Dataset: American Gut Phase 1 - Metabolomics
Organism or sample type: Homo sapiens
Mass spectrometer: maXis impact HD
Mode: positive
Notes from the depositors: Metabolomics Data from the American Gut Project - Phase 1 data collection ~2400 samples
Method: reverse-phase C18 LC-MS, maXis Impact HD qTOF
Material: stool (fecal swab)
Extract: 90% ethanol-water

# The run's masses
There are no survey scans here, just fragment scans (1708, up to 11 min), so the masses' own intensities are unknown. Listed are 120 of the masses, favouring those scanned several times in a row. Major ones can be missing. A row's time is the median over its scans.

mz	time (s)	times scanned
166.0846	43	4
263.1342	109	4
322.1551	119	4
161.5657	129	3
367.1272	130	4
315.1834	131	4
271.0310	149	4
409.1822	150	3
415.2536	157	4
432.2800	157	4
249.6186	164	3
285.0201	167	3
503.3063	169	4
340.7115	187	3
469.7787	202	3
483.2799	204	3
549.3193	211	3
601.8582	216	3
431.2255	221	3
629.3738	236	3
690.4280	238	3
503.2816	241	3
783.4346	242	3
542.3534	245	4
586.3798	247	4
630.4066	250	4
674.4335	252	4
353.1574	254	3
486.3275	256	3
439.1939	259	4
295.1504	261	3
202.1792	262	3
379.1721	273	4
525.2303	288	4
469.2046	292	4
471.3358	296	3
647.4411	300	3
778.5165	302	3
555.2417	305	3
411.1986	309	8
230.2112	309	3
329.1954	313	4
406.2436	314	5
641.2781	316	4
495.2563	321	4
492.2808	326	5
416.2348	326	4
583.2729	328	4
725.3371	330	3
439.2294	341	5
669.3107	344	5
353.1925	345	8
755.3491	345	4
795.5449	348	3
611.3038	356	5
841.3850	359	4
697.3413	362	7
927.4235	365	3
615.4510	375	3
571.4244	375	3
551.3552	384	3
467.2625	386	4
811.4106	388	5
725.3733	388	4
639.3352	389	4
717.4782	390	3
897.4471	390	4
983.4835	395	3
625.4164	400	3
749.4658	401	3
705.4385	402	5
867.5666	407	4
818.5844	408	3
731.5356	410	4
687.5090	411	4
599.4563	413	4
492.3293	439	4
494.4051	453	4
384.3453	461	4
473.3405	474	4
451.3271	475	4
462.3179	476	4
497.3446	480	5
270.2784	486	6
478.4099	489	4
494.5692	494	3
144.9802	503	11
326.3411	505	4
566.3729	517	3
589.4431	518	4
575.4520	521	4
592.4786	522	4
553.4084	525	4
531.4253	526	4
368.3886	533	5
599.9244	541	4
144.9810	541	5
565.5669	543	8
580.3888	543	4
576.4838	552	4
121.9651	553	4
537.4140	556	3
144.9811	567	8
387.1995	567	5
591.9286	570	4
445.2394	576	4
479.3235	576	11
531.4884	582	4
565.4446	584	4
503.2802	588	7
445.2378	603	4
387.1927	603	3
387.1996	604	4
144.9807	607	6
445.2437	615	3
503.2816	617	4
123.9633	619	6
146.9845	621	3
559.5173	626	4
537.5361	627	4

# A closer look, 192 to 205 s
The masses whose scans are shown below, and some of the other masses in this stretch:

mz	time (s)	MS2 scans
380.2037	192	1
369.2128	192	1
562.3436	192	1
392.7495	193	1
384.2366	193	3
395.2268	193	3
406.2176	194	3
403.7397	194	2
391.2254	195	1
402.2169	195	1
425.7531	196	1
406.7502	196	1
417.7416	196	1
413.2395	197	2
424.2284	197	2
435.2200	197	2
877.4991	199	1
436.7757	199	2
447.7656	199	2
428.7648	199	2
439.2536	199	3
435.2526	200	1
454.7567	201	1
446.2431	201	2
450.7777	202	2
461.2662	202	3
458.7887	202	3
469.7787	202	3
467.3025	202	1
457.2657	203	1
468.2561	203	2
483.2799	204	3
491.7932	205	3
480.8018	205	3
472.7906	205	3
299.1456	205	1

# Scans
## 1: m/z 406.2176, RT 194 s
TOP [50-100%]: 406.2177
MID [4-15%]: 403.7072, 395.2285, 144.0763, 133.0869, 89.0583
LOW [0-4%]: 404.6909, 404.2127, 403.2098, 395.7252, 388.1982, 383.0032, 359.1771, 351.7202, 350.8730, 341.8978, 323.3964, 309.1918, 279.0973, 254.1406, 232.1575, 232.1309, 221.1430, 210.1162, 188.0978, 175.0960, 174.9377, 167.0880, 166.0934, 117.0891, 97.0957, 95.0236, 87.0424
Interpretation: Small ions: 144.0763 C5H10N3O2+, 95.0236 C4H3N2O+.

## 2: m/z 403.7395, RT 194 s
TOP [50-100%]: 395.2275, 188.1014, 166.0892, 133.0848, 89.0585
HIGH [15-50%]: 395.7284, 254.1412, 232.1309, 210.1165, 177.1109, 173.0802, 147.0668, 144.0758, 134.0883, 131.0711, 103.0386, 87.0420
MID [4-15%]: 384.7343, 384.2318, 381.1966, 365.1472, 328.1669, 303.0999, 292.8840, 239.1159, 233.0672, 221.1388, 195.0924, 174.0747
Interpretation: Small ions: 144.0758 C5H10N3O2+, 103.0386 C4H7O3+, 89.0585 C4H9O2+.

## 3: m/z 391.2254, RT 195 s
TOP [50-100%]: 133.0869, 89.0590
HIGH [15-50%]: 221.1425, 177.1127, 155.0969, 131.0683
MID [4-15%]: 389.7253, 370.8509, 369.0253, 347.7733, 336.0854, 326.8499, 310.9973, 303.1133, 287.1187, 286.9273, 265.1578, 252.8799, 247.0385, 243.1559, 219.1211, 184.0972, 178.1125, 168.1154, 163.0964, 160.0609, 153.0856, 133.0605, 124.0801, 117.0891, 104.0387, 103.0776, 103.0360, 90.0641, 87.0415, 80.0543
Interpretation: Reads as magnesium adduct ion (MgC14H36N2O7Na+).

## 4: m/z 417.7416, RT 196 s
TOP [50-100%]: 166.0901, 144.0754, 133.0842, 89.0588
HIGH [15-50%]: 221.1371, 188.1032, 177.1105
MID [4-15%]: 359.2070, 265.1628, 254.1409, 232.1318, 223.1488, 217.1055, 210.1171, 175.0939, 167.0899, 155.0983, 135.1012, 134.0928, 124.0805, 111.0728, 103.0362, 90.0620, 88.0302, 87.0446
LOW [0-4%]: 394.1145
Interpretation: Small ions: 89.0588 C4H9O2+, 87.0446 C4H7O2+.

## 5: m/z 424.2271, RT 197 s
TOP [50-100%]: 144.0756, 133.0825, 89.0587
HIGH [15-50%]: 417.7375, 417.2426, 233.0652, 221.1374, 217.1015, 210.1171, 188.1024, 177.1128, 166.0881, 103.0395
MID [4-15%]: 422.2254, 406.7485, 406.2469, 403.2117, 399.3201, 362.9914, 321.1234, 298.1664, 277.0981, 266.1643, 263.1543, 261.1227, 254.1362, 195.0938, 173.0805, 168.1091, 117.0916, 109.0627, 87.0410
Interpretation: Small ions: 144.0756 C5H10N3O2+, 117.0916 C6H13O2+, 103.0395 C4H7O3+, 89.0587 C4H9O2+.

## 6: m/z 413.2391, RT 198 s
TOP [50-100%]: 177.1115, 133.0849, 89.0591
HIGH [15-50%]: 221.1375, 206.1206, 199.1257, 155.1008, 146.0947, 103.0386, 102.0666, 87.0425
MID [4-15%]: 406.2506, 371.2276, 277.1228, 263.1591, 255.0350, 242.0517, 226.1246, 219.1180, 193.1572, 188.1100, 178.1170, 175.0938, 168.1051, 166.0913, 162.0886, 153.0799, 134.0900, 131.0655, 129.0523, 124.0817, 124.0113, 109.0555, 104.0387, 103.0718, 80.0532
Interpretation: Reads as magnesium adduct ion (MgC15H39N3O6S+).

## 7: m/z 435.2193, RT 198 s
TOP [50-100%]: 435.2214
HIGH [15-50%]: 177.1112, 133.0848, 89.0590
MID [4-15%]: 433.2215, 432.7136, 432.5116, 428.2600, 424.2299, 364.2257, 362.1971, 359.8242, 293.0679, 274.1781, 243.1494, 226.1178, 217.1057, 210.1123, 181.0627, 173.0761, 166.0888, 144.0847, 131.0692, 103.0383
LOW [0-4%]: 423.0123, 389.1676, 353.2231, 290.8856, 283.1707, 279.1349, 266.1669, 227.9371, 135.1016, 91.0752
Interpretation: Best ion formula, uncertain: C18H36NaO10+. This ion alone may not settle the call.
Peaks:
89.0590 = C4H9O2+
91.0752 = C4H11O2+
103.0383 = C4H7O3+
131.0692 = C6H11O3+
133.0848 = C6H13O3+
135.1016 = C6H15O3+
217.1057 = C10H17O5+
435.2214 = precursor

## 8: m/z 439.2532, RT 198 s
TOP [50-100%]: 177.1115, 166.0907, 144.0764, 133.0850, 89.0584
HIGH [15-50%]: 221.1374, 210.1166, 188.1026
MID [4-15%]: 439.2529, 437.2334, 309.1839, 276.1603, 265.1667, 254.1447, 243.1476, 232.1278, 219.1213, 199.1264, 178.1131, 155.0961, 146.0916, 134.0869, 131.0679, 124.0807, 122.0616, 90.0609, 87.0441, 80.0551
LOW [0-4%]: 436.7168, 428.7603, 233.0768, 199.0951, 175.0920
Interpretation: Best ion formula, uncertain: C20H39O10+. This ion alone may not settle the call.

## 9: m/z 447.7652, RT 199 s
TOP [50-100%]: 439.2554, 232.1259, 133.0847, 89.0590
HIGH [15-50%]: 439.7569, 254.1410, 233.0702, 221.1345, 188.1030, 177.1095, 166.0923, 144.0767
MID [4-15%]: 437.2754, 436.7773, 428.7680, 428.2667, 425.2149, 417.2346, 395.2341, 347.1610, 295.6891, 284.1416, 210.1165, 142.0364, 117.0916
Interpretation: Small ions: 117.0916 C6H13O2+, 89.0590 C4H9O2+.

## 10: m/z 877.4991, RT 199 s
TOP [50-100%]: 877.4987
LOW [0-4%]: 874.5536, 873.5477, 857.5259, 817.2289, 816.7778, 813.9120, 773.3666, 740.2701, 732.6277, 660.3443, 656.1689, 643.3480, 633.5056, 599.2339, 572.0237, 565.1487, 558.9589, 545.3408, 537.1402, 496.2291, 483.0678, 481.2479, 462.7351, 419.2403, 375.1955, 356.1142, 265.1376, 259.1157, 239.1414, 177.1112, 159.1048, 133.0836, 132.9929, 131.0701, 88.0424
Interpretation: Best ion formula, uncertain: C38H78NaO20+. This ion alone may not settle the call.

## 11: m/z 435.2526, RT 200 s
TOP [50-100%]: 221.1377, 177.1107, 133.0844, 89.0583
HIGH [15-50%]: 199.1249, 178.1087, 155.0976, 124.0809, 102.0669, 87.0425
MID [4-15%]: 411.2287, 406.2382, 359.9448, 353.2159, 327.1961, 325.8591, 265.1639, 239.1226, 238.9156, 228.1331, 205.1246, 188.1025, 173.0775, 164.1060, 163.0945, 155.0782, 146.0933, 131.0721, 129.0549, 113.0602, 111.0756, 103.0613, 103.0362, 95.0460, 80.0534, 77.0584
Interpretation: Small ions: 129.0549 C6H9O3+, 113.0602 C6H9O2+.

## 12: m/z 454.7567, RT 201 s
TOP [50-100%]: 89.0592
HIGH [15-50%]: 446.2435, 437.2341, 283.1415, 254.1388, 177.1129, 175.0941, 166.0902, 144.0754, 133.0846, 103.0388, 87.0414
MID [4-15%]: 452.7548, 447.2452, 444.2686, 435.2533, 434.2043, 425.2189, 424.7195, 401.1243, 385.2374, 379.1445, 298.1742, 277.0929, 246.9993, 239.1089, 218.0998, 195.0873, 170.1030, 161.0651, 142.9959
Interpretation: Small ions: 170.1030 C6H12N5O+, 103.0388 C4H7O3+, 89.0592 C4H9O2+.

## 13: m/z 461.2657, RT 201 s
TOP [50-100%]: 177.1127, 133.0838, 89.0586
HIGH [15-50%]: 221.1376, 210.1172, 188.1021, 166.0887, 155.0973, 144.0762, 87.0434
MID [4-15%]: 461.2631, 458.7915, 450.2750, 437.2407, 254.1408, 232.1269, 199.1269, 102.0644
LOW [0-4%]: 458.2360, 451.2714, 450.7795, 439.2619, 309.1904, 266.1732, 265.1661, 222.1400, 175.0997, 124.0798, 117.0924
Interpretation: Small ions: 144.0762 C5H10N3O2+, 89.0586 C4H9O2+, 87.0434 C4H7O2+.

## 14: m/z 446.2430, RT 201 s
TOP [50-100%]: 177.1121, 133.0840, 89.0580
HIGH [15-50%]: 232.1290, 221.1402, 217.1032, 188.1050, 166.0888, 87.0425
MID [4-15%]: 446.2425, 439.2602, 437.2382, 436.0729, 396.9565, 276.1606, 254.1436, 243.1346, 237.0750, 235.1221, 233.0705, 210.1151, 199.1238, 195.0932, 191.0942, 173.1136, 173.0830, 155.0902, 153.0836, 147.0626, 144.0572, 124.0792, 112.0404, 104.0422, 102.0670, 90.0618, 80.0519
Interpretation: Reads as magnesium adduct ion (MgC14H38N4O10+).

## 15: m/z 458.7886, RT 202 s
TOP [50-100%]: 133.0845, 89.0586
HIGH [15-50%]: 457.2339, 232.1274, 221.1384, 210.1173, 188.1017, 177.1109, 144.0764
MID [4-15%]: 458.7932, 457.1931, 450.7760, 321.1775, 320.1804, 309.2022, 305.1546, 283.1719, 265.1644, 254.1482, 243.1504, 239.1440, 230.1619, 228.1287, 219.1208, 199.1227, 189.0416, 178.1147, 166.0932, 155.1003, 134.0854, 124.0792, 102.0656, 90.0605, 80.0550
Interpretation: Small ions: 102.0656 C3H8N3O+, 89.0586 C4H9O2+.

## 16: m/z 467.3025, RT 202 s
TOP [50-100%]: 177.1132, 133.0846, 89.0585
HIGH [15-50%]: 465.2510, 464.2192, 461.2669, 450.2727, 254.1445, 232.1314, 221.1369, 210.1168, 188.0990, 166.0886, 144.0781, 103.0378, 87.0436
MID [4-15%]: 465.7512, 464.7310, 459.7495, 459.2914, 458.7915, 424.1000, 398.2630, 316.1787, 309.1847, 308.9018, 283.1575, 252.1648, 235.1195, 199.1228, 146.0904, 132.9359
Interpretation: Best ion formula, uncertain: C26H43O7+. This scan alone may not settle the call.

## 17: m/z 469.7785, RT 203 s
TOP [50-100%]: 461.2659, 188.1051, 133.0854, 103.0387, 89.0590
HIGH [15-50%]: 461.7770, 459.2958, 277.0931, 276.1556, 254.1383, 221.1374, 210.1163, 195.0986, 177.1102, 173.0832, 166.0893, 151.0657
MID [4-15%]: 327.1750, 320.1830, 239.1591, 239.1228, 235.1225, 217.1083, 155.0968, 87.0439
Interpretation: Small ions: 103.0387 C4H7O3+, 89.0590 C4H9O2+, 87.0439 C4H7O2+.

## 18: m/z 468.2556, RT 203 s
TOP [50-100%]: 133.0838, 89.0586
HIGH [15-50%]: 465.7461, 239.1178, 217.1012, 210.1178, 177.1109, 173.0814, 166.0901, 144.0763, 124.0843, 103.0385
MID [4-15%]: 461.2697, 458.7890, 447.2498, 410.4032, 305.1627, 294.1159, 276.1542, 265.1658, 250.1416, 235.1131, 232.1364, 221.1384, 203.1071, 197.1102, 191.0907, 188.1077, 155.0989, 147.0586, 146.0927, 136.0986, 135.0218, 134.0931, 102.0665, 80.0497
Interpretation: Small ions: 144.0763 C5H10N3O2+, 103.0385 C4H7O3+, 89.0586 C4H9O2+, 80.0497 C5H6N+.

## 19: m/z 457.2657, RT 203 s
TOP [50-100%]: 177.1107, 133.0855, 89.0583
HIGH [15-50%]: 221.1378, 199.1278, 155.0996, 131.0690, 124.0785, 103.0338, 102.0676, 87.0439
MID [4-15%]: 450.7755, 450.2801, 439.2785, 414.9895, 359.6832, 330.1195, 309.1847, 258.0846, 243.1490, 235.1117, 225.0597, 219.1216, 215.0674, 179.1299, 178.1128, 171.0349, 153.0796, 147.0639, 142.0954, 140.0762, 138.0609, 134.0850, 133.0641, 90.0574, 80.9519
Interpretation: The ion is C20H41O11+. This scan alone may not settle the call.

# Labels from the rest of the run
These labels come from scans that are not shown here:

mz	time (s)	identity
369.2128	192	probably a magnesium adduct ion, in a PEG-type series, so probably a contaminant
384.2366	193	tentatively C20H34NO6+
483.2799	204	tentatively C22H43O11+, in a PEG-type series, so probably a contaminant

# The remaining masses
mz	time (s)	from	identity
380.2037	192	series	likely a PEG-type polymer or detergent, in a series with steps of C2H4O
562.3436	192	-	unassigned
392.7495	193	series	likely a PEG-type polymer or detergent, in a series with steps of C2H4O
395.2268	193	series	likely a PEG-type polymer or detergent, in a series with steps of C2H4O
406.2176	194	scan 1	unassigned
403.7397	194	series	likely a PEG-type polymer or detergent, in a series with steps of C2H4O
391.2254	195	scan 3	probably a magnesium adduct ion, in a PEG-type series, so probably a contaminant
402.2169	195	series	likely a PEG-type polymer or detergent, in a series with steps of C2H4O
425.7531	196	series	likely a PEG-type polymer or detergent, in a series with steps of C2H4O
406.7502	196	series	likely a PEG-type polymer or detergent, in a series with steps of C2H4O
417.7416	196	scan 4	unassigned
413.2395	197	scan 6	probably a magnesium adduct ion, in a PEG-type series, so probably a contaminant
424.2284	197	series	likely a PEG-type polymer or detergent, in a series with steps of C2H4O
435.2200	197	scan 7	tentatively C18H36NaO10+
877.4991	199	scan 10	tentatively C38H78NaO20+
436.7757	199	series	likely a PEG-type polymer or detergent, in a series with steps of C2H4O
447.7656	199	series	likely a PEG-type polymer or detergent, in a series with steps of C2H4O
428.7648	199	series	likely a PEG-type polymer or detergent, in a series with steps of C2H4O
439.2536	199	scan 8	tentatively C20H39O10+, in a PEG-type series, so probably a contaminant
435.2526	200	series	likely a PEG-type polymer or detergent, in a series with steps of C2H4O
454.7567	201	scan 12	unassigned
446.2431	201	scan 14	probably a magnesium adduct ion, in a PEG-type series, so probably a contaminant
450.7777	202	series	likely a PEG-type polymer or detergent, in a series with steps of C2H4O
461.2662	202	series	likely a PEG-type polymer or detergent, in a series with steps of C2H4O
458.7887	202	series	likely a PEG-type polymer or detergent, in a series with steps of C2H4O
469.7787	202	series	likely a PEG-type polymer or detergent, in a series with steps of C2H4O
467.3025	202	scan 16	tentatively C26H43O7+
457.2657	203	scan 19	probably C20H41O11+, in a PEG-type series, so probably a contaminant
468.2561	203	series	likely a PEG-type polymer or detergent, in a series with steps of C2H4O
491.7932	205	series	likely a PEG-type polymer or detergent, in a series with steps of C2H4O
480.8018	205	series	likely a PEG-type polymer or detergent, in a series with steps of C2H4O
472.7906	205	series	likely a PEG-type polymer or detergent, in a series with steps of C2H4O
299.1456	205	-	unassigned